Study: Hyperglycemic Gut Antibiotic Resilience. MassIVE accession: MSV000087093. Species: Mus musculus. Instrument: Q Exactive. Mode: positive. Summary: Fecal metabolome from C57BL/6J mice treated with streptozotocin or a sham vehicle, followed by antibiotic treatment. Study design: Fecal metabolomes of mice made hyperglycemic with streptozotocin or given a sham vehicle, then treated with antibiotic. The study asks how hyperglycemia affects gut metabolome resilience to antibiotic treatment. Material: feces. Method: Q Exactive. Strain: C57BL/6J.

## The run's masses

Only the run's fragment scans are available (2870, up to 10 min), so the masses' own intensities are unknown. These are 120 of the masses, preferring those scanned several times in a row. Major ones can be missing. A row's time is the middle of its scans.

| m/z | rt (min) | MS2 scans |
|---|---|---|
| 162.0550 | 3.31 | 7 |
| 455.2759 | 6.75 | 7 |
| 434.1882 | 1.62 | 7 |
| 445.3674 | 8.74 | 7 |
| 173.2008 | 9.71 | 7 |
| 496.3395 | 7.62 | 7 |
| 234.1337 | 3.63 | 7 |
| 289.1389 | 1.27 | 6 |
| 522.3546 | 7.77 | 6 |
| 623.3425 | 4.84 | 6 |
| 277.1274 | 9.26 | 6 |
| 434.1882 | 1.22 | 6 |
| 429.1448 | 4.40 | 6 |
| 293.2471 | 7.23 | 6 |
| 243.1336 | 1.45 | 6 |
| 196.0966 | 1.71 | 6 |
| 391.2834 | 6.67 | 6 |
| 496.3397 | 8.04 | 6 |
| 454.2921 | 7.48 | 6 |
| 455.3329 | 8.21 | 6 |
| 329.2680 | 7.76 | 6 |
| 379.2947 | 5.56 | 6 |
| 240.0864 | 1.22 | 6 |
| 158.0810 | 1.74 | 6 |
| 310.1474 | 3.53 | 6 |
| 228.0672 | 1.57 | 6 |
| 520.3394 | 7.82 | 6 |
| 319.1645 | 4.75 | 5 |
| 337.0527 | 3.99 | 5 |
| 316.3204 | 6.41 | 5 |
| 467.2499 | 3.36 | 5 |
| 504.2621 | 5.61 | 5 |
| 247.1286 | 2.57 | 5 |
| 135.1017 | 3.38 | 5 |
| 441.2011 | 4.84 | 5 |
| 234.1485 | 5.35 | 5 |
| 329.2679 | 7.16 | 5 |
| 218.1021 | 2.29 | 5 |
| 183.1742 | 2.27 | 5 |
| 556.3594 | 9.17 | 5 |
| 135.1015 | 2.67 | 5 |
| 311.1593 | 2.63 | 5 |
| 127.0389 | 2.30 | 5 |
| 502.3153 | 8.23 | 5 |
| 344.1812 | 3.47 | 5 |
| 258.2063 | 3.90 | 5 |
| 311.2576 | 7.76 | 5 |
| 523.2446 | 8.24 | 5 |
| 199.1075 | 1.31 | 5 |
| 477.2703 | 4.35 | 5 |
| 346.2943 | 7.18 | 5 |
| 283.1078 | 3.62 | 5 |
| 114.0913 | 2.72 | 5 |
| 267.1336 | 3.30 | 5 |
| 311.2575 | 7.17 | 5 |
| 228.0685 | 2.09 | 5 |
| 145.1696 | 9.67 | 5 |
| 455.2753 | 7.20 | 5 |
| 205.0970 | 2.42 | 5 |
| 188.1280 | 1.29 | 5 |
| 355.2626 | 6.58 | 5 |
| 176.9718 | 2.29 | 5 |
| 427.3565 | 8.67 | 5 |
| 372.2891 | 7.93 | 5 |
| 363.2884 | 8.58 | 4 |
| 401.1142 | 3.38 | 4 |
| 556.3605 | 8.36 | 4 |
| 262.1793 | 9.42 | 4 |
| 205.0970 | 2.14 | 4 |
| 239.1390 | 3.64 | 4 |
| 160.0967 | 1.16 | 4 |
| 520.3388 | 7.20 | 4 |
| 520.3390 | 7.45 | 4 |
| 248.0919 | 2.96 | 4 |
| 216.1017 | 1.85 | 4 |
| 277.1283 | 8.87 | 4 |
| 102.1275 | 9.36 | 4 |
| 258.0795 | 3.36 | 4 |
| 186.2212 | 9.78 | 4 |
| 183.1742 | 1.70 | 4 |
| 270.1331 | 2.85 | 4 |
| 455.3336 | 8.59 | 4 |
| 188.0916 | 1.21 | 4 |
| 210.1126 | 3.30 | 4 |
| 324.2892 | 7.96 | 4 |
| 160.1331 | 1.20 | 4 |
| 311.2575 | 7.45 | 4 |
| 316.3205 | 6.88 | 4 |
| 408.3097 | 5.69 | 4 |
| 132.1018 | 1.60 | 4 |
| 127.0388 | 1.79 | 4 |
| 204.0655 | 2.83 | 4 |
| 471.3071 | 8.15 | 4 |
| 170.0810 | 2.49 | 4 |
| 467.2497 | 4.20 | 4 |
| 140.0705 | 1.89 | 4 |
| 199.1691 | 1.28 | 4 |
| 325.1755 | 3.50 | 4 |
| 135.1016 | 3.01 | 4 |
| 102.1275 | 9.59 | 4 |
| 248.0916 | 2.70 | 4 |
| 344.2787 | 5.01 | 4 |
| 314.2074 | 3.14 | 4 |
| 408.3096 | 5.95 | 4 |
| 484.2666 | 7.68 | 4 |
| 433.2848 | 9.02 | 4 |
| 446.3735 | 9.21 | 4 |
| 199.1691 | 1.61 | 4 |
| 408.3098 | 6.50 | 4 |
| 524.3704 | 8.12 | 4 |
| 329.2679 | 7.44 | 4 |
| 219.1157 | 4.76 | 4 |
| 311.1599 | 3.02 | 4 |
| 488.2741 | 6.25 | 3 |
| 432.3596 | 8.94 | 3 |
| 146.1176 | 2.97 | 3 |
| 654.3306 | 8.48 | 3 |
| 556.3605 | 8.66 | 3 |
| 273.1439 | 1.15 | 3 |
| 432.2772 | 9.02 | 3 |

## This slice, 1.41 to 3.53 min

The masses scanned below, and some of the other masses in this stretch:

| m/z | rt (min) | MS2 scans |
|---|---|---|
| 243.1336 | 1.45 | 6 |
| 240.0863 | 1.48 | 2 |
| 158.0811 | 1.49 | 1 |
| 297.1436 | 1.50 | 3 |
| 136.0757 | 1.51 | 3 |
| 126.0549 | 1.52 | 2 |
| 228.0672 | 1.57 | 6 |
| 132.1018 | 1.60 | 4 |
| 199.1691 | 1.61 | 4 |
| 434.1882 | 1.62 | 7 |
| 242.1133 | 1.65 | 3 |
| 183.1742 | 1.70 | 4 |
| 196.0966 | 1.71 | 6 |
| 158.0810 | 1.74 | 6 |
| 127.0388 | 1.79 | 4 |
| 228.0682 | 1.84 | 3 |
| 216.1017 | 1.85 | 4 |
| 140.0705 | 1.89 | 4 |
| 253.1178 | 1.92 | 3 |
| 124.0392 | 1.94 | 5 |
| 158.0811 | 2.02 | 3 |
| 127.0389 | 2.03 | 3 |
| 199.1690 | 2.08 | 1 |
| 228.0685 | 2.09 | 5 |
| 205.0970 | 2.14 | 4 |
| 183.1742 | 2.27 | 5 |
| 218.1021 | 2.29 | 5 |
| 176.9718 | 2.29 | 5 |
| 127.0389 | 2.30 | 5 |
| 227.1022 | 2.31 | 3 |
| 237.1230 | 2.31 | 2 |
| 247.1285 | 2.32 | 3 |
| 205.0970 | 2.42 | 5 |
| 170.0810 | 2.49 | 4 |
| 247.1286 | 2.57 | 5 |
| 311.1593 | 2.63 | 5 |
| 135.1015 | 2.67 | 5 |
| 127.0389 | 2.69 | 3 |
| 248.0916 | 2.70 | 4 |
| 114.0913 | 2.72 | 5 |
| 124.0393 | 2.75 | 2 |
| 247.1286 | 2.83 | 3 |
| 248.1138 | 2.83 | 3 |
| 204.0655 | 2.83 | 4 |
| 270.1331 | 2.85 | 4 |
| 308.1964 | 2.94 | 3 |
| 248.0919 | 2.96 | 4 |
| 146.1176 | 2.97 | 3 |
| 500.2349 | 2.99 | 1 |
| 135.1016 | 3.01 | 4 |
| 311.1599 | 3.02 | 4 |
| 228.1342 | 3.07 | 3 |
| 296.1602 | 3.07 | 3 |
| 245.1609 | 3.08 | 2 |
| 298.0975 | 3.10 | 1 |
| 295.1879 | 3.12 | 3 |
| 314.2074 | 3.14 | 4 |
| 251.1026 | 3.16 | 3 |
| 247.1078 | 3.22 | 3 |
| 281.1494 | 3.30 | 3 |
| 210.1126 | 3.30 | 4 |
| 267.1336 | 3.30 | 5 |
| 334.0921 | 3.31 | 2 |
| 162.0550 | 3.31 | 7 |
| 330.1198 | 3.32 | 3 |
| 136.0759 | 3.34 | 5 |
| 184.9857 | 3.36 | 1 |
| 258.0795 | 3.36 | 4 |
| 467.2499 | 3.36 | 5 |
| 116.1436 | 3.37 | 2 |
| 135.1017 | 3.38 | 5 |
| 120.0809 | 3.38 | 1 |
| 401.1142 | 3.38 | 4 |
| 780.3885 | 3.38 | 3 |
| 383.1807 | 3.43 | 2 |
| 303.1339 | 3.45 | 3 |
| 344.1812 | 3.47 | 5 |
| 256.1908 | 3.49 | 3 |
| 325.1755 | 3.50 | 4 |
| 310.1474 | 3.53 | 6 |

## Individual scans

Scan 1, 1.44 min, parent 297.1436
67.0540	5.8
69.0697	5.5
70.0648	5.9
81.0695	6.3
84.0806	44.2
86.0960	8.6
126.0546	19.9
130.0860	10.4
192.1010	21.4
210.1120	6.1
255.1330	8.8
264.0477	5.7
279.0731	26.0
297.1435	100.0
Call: C14H21N2O5+; most likely C14H20N2O5 as [M+H]+. No structure assigned. Confidence 0.95. Likely class: Carboxylic acids and derivatives.
Possible structures for C14H20N2O5 [M+H]+ (probability): CC(=O)NC(CCCCn1ccc(=O)c(O)c1C)C(=O)O (in silico) (0.10) | CC(=O)NC(CCCCn1cc(O)c(=O)cc1C)C(=O)O (in silico) (0.07) | not listed (0.83)
Peak assignments: 67.0540 = C5H7+ | 69.0697 = C5H9+ | 70.0648 = C4H8N+ | 81.0695 = C6H9+ | 84.0806 = C5H10N+ | 86.0960 = C5H12N+ | 126.0546 = C6H8NO2+ loss of C8H13NO3 | 130.0860 = C6H12NO2+ loss of C8H9NO3 | 192.1010 = C11H14NO2+ loss of C3H7NO3 | 210.1120 = C11H16NO3+ loss of C3H5NO2 | 255.1330 = C12H19N2O4+ loss of C2H2O | 297.1435 = C14H21N2O5+ precursor

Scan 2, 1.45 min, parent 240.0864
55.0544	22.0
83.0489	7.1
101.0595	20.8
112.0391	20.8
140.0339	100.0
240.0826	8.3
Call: C11H14NO5+; most likely C11H13NO5 as [M+H]+. No structure assigned. Confidence 0.95. Likely class: Pyridines and derivatives.
Peak assignments: 55.0544 = C4H7+ loss of C7H7NO5 | 83.0489 = C5H7O+ loss of C6H7NO4 | 101.0595 = C5H9O2+ loss of C6H5NO3 | 112.0391 = C5H6NO2+ loss of C6H8O3 | 140.0339 = C6H6NO3+ loss of C5H8O2

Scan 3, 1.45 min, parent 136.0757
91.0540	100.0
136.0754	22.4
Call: Ion formula C8H10NO+; adduct and structure open. Confidence 1.00. Likely class: Benzene and substituted derivatives.
Peak assignments: 91.0540 = C7H7+ loss of CH3NO | 136.0754 = C8H10NO+ precursor

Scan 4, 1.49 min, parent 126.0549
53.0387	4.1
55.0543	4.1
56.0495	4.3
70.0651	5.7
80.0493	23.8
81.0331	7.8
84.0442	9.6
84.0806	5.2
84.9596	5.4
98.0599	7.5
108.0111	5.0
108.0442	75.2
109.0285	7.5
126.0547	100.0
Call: Ion formula C6H8NO2+; adduct and structure open. May be an in-source fragment. Confidence 1.00.
Peak assignments: 53.0387 = C4H5+ loss of C2H3NO2 | 55.0543 = C4H7+ loss of C2HNO2 | 56.0495 = C3H6N+ loss of C3H2O2 | 70.0651 = C4H8N+ loss of C2O2 | 80.0493 = C5H6N+ loss of CH2O2 | 81.0331 = C5H5O+ loss of CH3NO | 84.0442 = C4H6NO+ loss of C2H2O | 98.0599 = C5H8NO+ loss of CO | 108.0442 = C6H6NO+ loss of H2O | 109.0285 = C6H5O2+ loss of NH3 | 126.0547 = C6H8NO2+ precursor

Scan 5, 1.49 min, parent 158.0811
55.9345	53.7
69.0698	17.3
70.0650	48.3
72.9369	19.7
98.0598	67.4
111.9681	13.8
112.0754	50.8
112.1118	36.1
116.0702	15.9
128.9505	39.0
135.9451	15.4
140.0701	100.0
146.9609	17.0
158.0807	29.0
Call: Ion formula C7H12NO3+; adduct and structure open. Confidence 0.97.
Peak assignments: 69.0698 = C5H9+ loss of C2H3NO3 | 70.0650 = C4H8N+ loss of C3H4O3 | 98.0598 = C5H8NO+ loss of C2H4O2 | 112.0754 = C6H10NO+ loss of CH2O2 | 116.0702 = C5H10NO2+ loss of C2H2O | 140.0701 = C7H10NO2+ loss of H2O | 158.0807 = C7H12NO3+ precursor

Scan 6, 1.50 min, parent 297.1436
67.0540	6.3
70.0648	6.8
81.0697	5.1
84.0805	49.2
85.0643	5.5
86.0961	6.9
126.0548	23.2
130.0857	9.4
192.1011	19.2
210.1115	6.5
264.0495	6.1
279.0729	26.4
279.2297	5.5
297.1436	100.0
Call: C14H21N2O5+; most likely C14H20N2O5 as [M+H]+. No structure assigned. Confidence 0.95. Likely class: Carboxylic acids and derivatives.
Possible structures for C14H20N2O5 [M+H]+ (probability): CC(=O)NC(CCCCn1ccc(=O)c(O)c1C)C(=O)O (in silico) (0.10) | CC(=O)NC(CCCCn1cc(O)c(=O)cc1C)C(=O)O (in silico) (0.07) | not listed (0.83)
Peak assignments: 67.0540 = C5H7+ | 70.0648 = C4H8N+ | 81.0697 = C6H9+ | 84.0805 = C5H10N+ | 85.0643 = C5H9O+ | 86.0961 = C5H12N+ | 126.0548 = C6H8NO2+ loss of C8H13NO3 | 130.0857 = C6H12NO2+ loss of C8H9NO3 | 192.1011 = C11H14NO2+ loss of C3H7NO3 | 210.1115 = C11H16NO3+ loss of C3H5NO2 | 297.1436 = C14H21N2O5+ precursor

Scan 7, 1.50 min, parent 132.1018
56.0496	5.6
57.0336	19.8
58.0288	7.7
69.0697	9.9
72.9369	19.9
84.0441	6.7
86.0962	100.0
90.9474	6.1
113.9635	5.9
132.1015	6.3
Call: C6H14NO2+; most likely C6H13NO2 as [M+H]+. No structure assigned. Confidence 1.00. Likely class: Carboxylic acids and derivatives.
Possible structures for C6H13NO2 [M+H]+ (probability): Leucine, CC(C)CC(N)C(=O)O (0.33) | Isoleucine, CCC(C)C(N)C(=O)O (0.14) | not listed (0.53)
Peak assignments: 56.0496 = C3H6N+ loss of C3H8O2 | 57.0336 = C3H5O+ loss of C3H9NO | 58.0288 = C2H4NO+ loss of C4H10O | 69.0697 = C5H9+ loss of CH5NO2 | 84.0441 = C4H6NO+ | 86.0962 = C5H12N+ loss of CH2O2 | 132.1015 = C6H14NO2+ precursor

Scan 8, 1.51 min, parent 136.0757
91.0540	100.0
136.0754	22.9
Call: Ion formula C8H10NO+; adduct and structure open. Confidence 1.00.
Peak assignments: 91.0540 = C7H7+ loss of CH3NO | 136.0754 = C8H10NO+ precursor

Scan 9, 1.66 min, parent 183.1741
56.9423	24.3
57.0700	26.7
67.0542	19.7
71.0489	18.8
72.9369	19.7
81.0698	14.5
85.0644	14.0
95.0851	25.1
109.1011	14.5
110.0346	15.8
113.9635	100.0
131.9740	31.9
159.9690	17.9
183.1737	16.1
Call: C12H23O+; most likely C12H22O as [M+H]+. No structure assigned. Some main peaks are unassigned, so the spectrum may be mixed.

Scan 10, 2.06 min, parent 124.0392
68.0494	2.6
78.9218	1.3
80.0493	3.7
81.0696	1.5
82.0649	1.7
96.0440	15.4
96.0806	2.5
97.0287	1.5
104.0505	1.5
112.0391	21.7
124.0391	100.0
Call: C6H6NO2+; most likely C6H5NO2 as [M+H]+. No structure assigned. Confidence 0.78.
Peak assignments: 68.0494 = C4H6N+ loss of C2O2 | 80.0493 = C5H6N+ loss of CO2 | 96.0440 = C5H6NO+ loss of CO | 97.0287 = C5H5O2+ loss of HCN | 124.0391 = C6H6NO2+ precursor

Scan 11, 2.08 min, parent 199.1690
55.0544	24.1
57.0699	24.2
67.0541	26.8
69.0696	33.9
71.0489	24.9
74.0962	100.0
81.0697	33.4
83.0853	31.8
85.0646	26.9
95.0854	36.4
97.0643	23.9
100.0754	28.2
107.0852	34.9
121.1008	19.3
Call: Small ions: 95.0854 C7H11+, 85.0646 C5H9O+, 83.0853 C6H11+, 81.0697 C6H9+, 71.0489 C4H7O+, 69.0696 C5H9+, 67.0541 C5H7+, 57.0699 C4H9+, 55.0544 C4H7+.

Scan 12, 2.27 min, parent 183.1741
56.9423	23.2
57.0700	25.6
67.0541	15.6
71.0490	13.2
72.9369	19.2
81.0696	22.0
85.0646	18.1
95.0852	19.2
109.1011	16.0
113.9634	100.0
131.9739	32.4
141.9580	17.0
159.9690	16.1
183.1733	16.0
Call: C12H23O+; most likely C12H22O as [M+H]+. No structure assigned. Some main peaks are unassigned, so the spectrum may be mixed.

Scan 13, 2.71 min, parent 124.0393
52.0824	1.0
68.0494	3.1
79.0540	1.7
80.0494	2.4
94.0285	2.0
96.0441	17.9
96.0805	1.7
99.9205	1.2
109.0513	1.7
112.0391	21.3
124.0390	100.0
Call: C6H6NO2+; most likely C6H5NO2 as [M+H]+. No structure assigned. Confidence 0.78.
Peak assignments: 68.0494 = C4H6N+ loss of C2O2 | 80.0494 = C5H6N+ loss of CO2 | 94.0285 = C5H4NO+ loss of CH2O | 96.0441 = C5H6NO+ loss of CO | 124.0390 = C6H6NO2+ precursor

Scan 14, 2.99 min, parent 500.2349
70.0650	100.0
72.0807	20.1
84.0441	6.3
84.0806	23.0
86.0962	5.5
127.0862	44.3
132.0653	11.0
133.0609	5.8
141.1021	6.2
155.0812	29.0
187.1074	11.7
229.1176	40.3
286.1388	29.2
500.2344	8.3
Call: Small ions: 155.0812 C7H11N2O2+, 141.1021 C7H13N2O+, 132.0653 C5H10NO3+, 127.0862 C6H11N2O+, 86.0962 C5H12N+, 84.0806 C5H10N+, 84.0441 C4H6NO+, 72.0807 C4H10N+, 70.0650 C4H8N+. Formula candidates: C21H34N5O9+ 0.12.

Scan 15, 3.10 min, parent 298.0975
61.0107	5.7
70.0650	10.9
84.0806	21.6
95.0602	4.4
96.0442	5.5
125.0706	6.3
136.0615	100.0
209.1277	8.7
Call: Likely 5'-methylthioadenosine, CSCC1OC(n2cnc3c(N)ncnc32)C(O)C1O (C11H15N5O3S, [M+H]+). Confidence 0.82.
Possible structures for C11H15N5O3S [M+H]+ (probability): 5'-methylthioadenosine, CSCC1OC(n2cnc3c(N)ncnc32)C(O)C1O (0.82) | not listed (0.18)
Peak assignments: 61.0107 = C2H5S+ | 70.0650 = C4H8N+ | 84.0806 = C5H10N+ | 95.0602 = C5H7N2+ | 96.0442 = C5H6NO+ | 125.0706 = C6H9N2O+ loss of C5H7N3O2S | 136.0615 = C5H6N5+ protonated adenine

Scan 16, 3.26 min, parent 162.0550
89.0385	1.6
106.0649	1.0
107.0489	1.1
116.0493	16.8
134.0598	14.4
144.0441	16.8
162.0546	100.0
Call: Ion formula C9H8NO2+; adduct and structure open. Confidence 1.00. Likely class: Quinolines and derivatives. May be an in-source fragment.
Peak assignments: 89.0385 = C7H5+ loss of C2H3NO2 | 106.0649 = C7H8N+ loss of C2O2 | 107.0489 = C7H7O+ loss of C2HNO | 116.0493 = C8H6N+ loss of CH2O2 | 134.0598 = C8H8NO+ loss of CO | 144.0441 = C9H6NO+ loss of H2O | 162.0546 = C9H8NO2+ precursor

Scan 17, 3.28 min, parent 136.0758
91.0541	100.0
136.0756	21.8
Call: Ion formula C8H10NO+; adduct and structure open. Confidence 1.00.
Peak assignments: 91.0541 = C7H7+ loss of CH3NO | 136.0756 = C8H10NO+ precursor

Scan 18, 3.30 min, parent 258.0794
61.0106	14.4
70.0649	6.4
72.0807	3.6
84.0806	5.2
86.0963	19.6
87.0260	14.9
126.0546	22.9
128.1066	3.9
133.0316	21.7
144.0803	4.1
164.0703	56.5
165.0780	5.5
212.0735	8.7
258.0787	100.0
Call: C11H16NO4S+; most likely C11H15NO4S as [M+H]+. No structure assigned. Confidence 0.96.
Possible structures for C11H15NO4S [M+H]+ (probability): CSCCC(C(=O)O)n1ccc(=O)c(O)c1C (0.18) | CSCCC(C(=O)O)n1c(C)cc(O)cc1=O (0.07) | CSCCC(Nc1cc(O)cc(O)c1)C(=O)O (in silico) (0.04) | not listed (0.71)
Peak assignments: 61.0106 = C2H5S+ loss of C9H11NO4 | 70.0649 = C4H8N+ loss of C7H8O4S | 72.0807 = C4H10N+ loss of C7H6O4S | 84.0806 = C5H10N+ loss of C6H6O4S | 86.0963 = C5H12N+ loss of C6H4O4S | 87.0260 = C4H7S+ loss of C7H9NO4 | 126.0546 = C6H8NO2+ loss of C5H8O2S | 128.1066 = C7H14NO+ loss of C4H2O3S | 133.0316 = C5H9O2S+ loss of C6H7NO2 | 144.0803 = C10H10N+ | 164.0703 = C9H10NO2+ loss of C2H6O2S | 212.0735 = C10H14NO2S+ loss of CH2O2 | 258.0787 = C11H16NO4S+ precursor

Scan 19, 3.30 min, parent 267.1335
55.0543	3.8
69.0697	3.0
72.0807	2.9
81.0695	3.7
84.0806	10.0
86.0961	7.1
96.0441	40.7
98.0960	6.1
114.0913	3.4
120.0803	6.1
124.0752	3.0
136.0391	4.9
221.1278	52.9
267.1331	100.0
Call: C13H19N2O4+; most likely C13H18N2O4 as [M+H]+. No structure assigned. Confidence 0.76. Likely class: Carboxylic acids and derivatives.
Peak assignments: 55.0543 = C4H7+ | 69.0697 = C5H9+ loss of C8H10N2O4 | 72.0807 = C4H10N+ loss of C9H9NO4 | 81.0695 = C6H9+ loss of C7H10N2O4 | 84.0806 = C5H10N+ loss of C8H9NO4 | 86.0961 = C5H12N+ loss of C8H7NO4 | 96.0441 = C5H6NO+ loss of C8H13NO3 | 98.0960 = C6H12N+ loss of C7H7NO4 | 114.0913 = C6H12NO+ loss of C7H7NO3 | 120.0803 = C8H10N+ loss of C5H9NO4 | 124.0752 = C7H10NO+ loss of C6H9NO3 | 136.0391 = C7H6NO2+ loss of C6H13NO2 | 221.1278 = C12H17N2O2+ loss of CH2O2 | 267.1331 = C13H19N2O4+ precursor

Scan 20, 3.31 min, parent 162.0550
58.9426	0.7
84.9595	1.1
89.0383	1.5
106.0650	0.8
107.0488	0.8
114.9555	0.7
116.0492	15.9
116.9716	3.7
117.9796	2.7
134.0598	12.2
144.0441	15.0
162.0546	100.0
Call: Ion formula C9H8NO2+; adduct and structure open. Confidence 1.00. Likely class: Quinolines and derivatives. May be an in-source fragment.
Peak assignments: 89.0383 = C7H5+ loss of C2H3NO2 | 106.0650 = C7H8N+ loss of C2O2 | 107.0488 = C7H7O+ loss of C2HNO | 116.0492 = C8H6N+ loss of CH2O2 | 134.0598 = C8H8NO+ loss of CO | 144.0441 = C9H6NO+ loss of H2O | 162.0546 = C9H8NO2+ precursor

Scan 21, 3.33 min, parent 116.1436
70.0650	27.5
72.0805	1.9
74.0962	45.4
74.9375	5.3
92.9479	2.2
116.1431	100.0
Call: C7H18N+; most likely C7H17N as [M+H]+. No structure assigned. Confidence 0.96.
Possible structures for C7H17N [M+H]+ (probability): N,N-diethylpropan-2-amine, CCN(CC)C(C)C (0.09) | N-methyl-N-propan-2-ylpropan-2-amine, CC(C)N(C)C(C)C (0.08) | CCCN(CC)CC (0.06) | methanidyl(dipropyl)azanium, [CH2-][NH+](CCC)CCC (0.04) | not listed (0.73)
Peak assignments: 72.0805 = C4H10N+ loss of C3H8 | 74.0962 = C4H12N+ loss of C3H6 | 116.1431 = C7H18N+ precursor

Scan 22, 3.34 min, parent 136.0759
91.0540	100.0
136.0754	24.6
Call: Ion formula C8H10NO+; adduct and structure open. Confidence 1.00. Likely class: Benzene and substituted derivatives.
Peak assignments: 91.0540 = C7H7+ loss of CH3NO | 136.0754 = C8H10NO+ precursor

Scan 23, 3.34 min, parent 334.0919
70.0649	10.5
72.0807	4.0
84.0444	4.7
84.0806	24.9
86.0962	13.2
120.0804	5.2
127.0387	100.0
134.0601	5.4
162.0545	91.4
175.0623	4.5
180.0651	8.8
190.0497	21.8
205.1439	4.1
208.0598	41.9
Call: Formula only (level 4): ion C16H16NO7+; adduct uncertain.
Peak assignments: 70.0649 = C4H8N+ | 72.0807 = C4H10N+ | 84.0444 = C4H6NO+ | 84.0806 = C5H10N+ | 120.0804 = C8H10N+ | 127.0387 = C6H7O3+ | 134.0601 = C8H8NO+ | 162.0545 = C9H8NO2+ loss of C7H8O5 | 180.0651 = C9H10NO3+ loss of C7H6O4 | 190.0497 = C10H8NO3+ loss of C6H8O4 | 208.0598 = C10H10NO4+ loss of C6H6O3

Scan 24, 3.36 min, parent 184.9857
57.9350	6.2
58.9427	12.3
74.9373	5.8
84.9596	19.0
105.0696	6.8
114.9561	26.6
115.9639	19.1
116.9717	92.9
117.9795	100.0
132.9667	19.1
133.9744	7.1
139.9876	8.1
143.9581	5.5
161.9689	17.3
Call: Likely inorganic or metal-containing ion. Confidence 0.80.

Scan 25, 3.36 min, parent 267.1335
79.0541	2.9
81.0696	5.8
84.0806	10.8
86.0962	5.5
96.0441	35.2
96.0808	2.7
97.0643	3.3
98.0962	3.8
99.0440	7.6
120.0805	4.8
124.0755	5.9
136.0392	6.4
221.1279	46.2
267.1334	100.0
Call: C13H19N2O4+; most likely C13H18N2O4 as [M+H]+. No structure assigned. Confidence 0.75.
Peak assignments: 79.0541 = C6H7+ loss of C7H12N2O4 | 81.0696 = C6H9+ loss of C7H10N2O4 | 84.0806 = C5H10N+ loss of C8H9NO4 | 86.0962 = C5H12N+ loss of C8H7NO4 | 96.0441 = C5H6NO+ loss of C8H13NO3 | 96.0808 = C6H10N+ loss of C7H9NO4 | 97.0643 = C6H9O+ loss of C7H10N2O3 | 98.0962 = C6H12N+ loss of C7H7NO4 | 99.0440 = C5H7O2+ loss of C8H12N2O2 | 120.0805 = C8H10N+ loss of C5H9NO4 | 124.0755 = C7H10NO+ loss of C6H9NO3 | 136.0392 = C7H6NO2+ loss of C6H13NO2 | 221.1279 = C12H17N2O2+ loss of CH2O2 | 267.1334 = C13H19N2O4+ precursor

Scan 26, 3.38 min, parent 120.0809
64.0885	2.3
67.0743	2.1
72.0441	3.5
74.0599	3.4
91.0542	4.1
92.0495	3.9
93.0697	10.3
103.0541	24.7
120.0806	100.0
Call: Ion formula C8H10N+; adduct and structure open. Confidence 1.00. Likely class: Organonitrogen compounds.
Peak assignments: 91.0542 = C7H7+ loss of CH3N | 92.0495 = C6H6N+ loss of C2H4 | 93.0697 = C7H9+ loss of HCN | 103.0541 = C8H7+ loss of NH3 | 120.0806 = C8H10N+ precursor

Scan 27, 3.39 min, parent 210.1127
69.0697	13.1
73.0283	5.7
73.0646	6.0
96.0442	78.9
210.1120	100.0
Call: Best ion formula, uncertain: C11H16NO3+. Confidence 0.58.
Peak assignments: 69.0697 = C5H9+ loss of C6H7NO3 | 73.0283 = C3H5O2+ loss of C8H11NO | 73.0646 = C4H9O+ loss of C7H7NO2 | 96.0442 = C5H6NO+ loss of C6H10O2 | 210.1120 = C11H16NO3+ precursor

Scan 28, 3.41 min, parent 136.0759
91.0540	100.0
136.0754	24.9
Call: Ion formula C8H10NO+; adduct and structure open. Confidence 1.00. Likely class: Benzene and substituted derivatives.
Peak assignments: 91.0540 = C7H7+ loss of CH3NO | 136.0754 = C8H10NO+ precursor

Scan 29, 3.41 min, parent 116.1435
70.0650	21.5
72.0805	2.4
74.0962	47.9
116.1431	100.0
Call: C7H18N+; most likely C7H17N as [M+H]+. No structure assigned. Confidence 0.88. Likely class: Organonitrogen compounds.
Peak assignments: 72.0805 = C4H10N+ loss of C3H8 | 74.0962 = C4H12N+ loss of C3H6 | 116.1431 = C7H18N+ precursor

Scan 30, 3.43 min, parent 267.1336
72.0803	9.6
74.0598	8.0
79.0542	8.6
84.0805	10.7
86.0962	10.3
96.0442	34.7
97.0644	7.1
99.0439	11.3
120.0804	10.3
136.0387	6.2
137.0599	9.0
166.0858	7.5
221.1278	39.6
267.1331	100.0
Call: C13H19N2O4+; most likely C13H18N2O4 as [M+H]+. No structure assigned. Confidence 0.75. Likely class: Carboxylic acids and derivatives.
Peak assignments: 72.0803 = C4H10N+ loss of C9H9NO4 | 74.0598 = C3H8NO+ loss of C10H11NO3 | 79.0542 = C6H7+ loss of C7H12N2O4 | 84.0805 = C5H10N+ loss of C8H9NO4 | 86.0962 = C5H12N+ loss of C8H7NO4 | 96.0442 = C5H6NO+ loss of C8H13NO3 | 97.0644 = C6H9O+ loss of C7H10N2O3 | 99.0439 = C5H7O2+ loss of C8H12N2O2 | 120.0804 = C8H10N+ loss of C5H9NO4 | 136.0387 = C7H6NO2+ loss of C6H13NO2 | 137.0599 = C8H9O2+ loss of C5H10N2O2 | 166.0858 = C9H12NO2+ loss of C4H7NO2 | 221.1278 = C12H17N2O2+ loss of CH2O2 | 267.1331 = C13H19N2O4+ precursor

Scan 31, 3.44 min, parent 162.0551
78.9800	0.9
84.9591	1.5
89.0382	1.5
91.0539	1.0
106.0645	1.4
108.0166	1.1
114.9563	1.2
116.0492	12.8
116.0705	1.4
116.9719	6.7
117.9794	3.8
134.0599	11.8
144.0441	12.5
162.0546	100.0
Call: C9H8NO2+; most likely C9H7NO2 as [M+H]+. No structure assigned. Confidence 0.95. Likely class: Quinolines and derivatives.
Possible structures for C9H7NO2 [M+H]+ (probability): Quinoline-4,8-diol, Oc1ccnc2c(O)cccc12 (0.06) | quinoline-2,6-diol, Oc1ccc2nc(O)ccc2c1 (0.05) | 1,5-isoquinolinediol, O=c1[nH]ccc2c(O)cccc12 (0.04) | 4,6-Dihydroxyquinoline, O=c1cc[nH]c2ccc(O)cc12 (0.04) | not listed (0.81)
Peak assignments: 89.0382 = C7H5+ loss of C2H3NO2 | 91.0539 = C7H7+ loss of C2HNO2 | 106.0645 = C7H8N+ loss of C2O2 | 116.0492 = C8H6N+ loss of CH2O2 | 134.0599 = C8H8NO+ loss of CO | 144.0441 = C9H6NO+ loss of H2O | 162.0546 = C9H8NO2+ precursor

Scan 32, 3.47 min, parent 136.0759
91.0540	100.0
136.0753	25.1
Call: Ion formula C8H10NO+; adduct and structure open. Confidence 1.00.
Peak assignments: 91.0540 = C7H7+ loss of CH3NO | 136.0753 = C8H10NO+ precursor

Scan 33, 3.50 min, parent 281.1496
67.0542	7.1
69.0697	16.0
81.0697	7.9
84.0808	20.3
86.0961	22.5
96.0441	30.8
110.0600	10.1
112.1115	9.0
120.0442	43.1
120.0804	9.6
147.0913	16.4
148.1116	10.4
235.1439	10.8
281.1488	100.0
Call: Best ion formula, uncertain: C14H21N2O4+. Confidence 0.62.
Possible structures for C14H20N2O4 [M+H]+ (probability): N-(2-hydroxy-4-methoxy-2-methylbutyl)-N'-phenyloxamide, COCCC(C)(O)CNC(=O)C(=O)Nc1ccccc1 (0.20) | not listed (0.80)
Peak assignments: 67.0542 = C5H7+ | 69.0697 = C5H9+ | 81.0697 = C6H9+ | 84.0808 = C5H10N+ loss of C9H11NO4 | 86.0961 = C5H12N+ loss of C9H9NO4 | 96.0441 = C5H6NO+ loss of C9H15NO3 | 110.0600 = C6H8NO+ loss of C8H13NO3 | 112.1115 = C7H14N+ loss of C7H7NO4 | 120.0442 = C7H6NO+ loss of C7H15NO3 | 120.0804 = C8H10N+ loss of C6H11NO4 | 147.0913 = C9H11N2+ loss of C5H10O4 | 148.1116 = C10H14N+ loss of C4H7NO4 | 235.1439 = C13H19N2O2+ loss of CH2O2 | 281.1488 = C14H21N2O4+ precursor

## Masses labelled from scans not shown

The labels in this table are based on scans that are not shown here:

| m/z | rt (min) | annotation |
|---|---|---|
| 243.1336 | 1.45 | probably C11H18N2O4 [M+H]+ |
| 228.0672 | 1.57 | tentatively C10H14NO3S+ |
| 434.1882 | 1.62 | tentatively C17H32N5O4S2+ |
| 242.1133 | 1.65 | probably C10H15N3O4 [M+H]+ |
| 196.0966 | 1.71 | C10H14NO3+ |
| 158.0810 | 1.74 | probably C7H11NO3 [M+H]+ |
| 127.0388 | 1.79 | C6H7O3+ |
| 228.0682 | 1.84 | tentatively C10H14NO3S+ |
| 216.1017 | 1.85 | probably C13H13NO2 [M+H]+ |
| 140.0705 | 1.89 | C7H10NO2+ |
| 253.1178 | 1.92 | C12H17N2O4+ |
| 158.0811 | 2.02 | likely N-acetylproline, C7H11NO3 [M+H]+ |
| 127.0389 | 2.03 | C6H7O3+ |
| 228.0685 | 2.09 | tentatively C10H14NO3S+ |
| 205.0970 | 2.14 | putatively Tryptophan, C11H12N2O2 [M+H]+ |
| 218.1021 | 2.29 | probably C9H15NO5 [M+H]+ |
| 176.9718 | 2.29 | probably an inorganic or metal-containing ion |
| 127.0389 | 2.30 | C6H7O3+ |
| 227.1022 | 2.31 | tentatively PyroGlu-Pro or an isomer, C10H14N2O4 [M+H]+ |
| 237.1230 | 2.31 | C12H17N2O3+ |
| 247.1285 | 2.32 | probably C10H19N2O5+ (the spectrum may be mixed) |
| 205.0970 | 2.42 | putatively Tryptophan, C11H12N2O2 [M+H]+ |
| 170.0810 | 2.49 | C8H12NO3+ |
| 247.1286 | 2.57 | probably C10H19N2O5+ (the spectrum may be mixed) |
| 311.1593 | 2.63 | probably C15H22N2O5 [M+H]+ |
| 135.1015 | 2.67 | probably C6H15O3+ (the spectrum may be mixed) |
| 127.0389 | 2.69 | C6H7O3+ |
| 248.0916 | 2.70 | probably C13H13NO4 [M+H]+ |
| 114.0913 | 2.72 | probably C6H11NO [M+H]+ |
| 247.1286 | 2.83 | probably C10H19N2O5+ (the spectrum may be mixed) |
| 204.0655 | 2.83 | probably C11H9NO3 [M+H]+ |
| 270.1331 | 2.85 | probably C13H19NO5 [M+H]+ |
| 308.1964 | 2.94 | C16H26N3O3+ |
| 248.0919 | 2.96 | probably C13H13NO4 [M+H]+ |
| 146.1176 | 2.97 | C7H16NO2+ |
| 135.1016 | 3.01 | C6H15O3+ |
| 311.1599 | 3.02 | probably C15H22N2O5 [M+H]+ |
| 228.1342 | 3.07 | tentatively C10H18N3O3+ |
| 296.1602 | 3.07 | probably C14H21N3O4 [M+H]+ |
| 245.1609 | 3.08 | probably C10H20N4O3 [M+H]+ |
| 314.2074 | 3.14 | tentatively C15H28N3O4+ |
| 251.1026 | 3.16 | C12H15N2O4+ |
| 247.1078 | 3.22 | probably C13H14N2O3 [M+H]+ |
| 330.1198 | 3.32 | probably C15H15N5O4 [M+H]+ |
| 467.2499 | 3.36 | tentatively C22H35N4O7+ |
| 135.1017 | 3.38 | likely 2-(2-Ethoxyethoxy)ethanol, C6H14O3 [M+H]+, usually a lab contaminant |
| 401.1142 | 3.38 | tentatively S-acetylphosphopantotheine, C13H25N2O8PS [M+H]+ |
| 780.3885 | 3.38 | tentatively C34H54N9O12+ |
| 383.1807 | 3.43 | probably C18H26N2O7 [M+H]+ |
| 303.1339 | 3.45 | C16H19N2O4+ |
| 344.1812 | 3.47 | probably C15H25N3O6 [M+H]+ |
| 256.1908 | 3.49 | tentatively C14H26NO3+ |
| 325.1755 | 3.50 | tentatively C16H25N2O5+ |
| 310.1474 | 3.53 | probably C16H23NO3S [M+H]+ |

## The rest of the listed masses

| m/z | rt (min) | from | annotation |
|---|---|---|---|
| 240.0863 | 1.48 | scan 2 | probably C11H13NO5 [M+H]+ |
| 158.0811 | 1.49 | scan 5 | C7H12NO3+ |
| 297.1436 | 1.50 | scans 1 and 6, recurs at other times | probably C14H20N2O5 [M+H]+ (perhaps background, or a peak's tail) |
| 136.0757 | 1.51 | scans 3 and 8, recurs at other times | C8H10NO+ (perhaps background, or a peak's tail) |
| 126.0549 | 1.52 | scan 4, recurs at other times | C6H8NO2+ (perhaps background, or a peak's tail) |
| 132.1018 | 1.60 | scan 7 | probably C6H13NO2 [M+H]+ |
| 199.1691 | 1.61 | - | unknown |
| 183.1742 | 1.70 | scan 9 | probably C12H22O [M+H]+ (the spectrum may be mixed) |
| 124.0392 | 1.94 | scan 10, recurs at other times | probably C6H5NO2 [M+H]+ (perhaps background, or a peak's tail) |
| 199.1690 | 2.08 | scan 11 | unknown |
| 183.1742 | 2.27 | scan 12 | probably C12H22O [M+H]+ (the spectrum may be mixed) |
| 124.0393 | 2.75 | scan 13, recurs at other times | probably C6H5NO2 [M+H]+ (perhaps background, or a peak's tail) |
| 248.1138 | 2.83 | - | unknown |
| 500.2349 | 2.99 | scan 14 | unknown |
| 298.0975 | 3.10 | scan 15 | likely 5'-methylthioadenosine, C11H15N5O3S [M+H]+ |
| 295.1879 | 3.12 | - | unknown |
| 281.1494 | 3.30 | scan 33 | tentatively C14H21N2O4+ |
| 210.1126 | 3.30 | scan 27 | tentatively C11H16NO3+ |
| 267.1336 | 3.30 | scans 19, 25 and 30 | probably C13H18N2O4 [M+H]+ |
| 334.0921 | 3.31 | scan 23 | C16H16NO7+ |
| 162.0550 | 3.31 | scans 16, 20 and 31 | probably C9H7NO2 [M+H]+ |
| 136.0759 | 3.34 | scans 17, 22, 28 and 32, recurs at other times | C8H10NO+ (perhaps background, or a peak's tail) |
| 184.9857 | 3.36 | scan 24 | probably an inorganic or metal-containing ion |
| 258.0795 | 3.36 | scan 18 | probably C11H15NO4S [M+H]+ |
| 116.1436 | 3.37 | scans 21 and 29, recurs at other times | probably C7H17N [M+H]+ (perhaps background, or a peak's tail) |
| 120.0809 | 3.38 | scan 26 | C8H10N+ |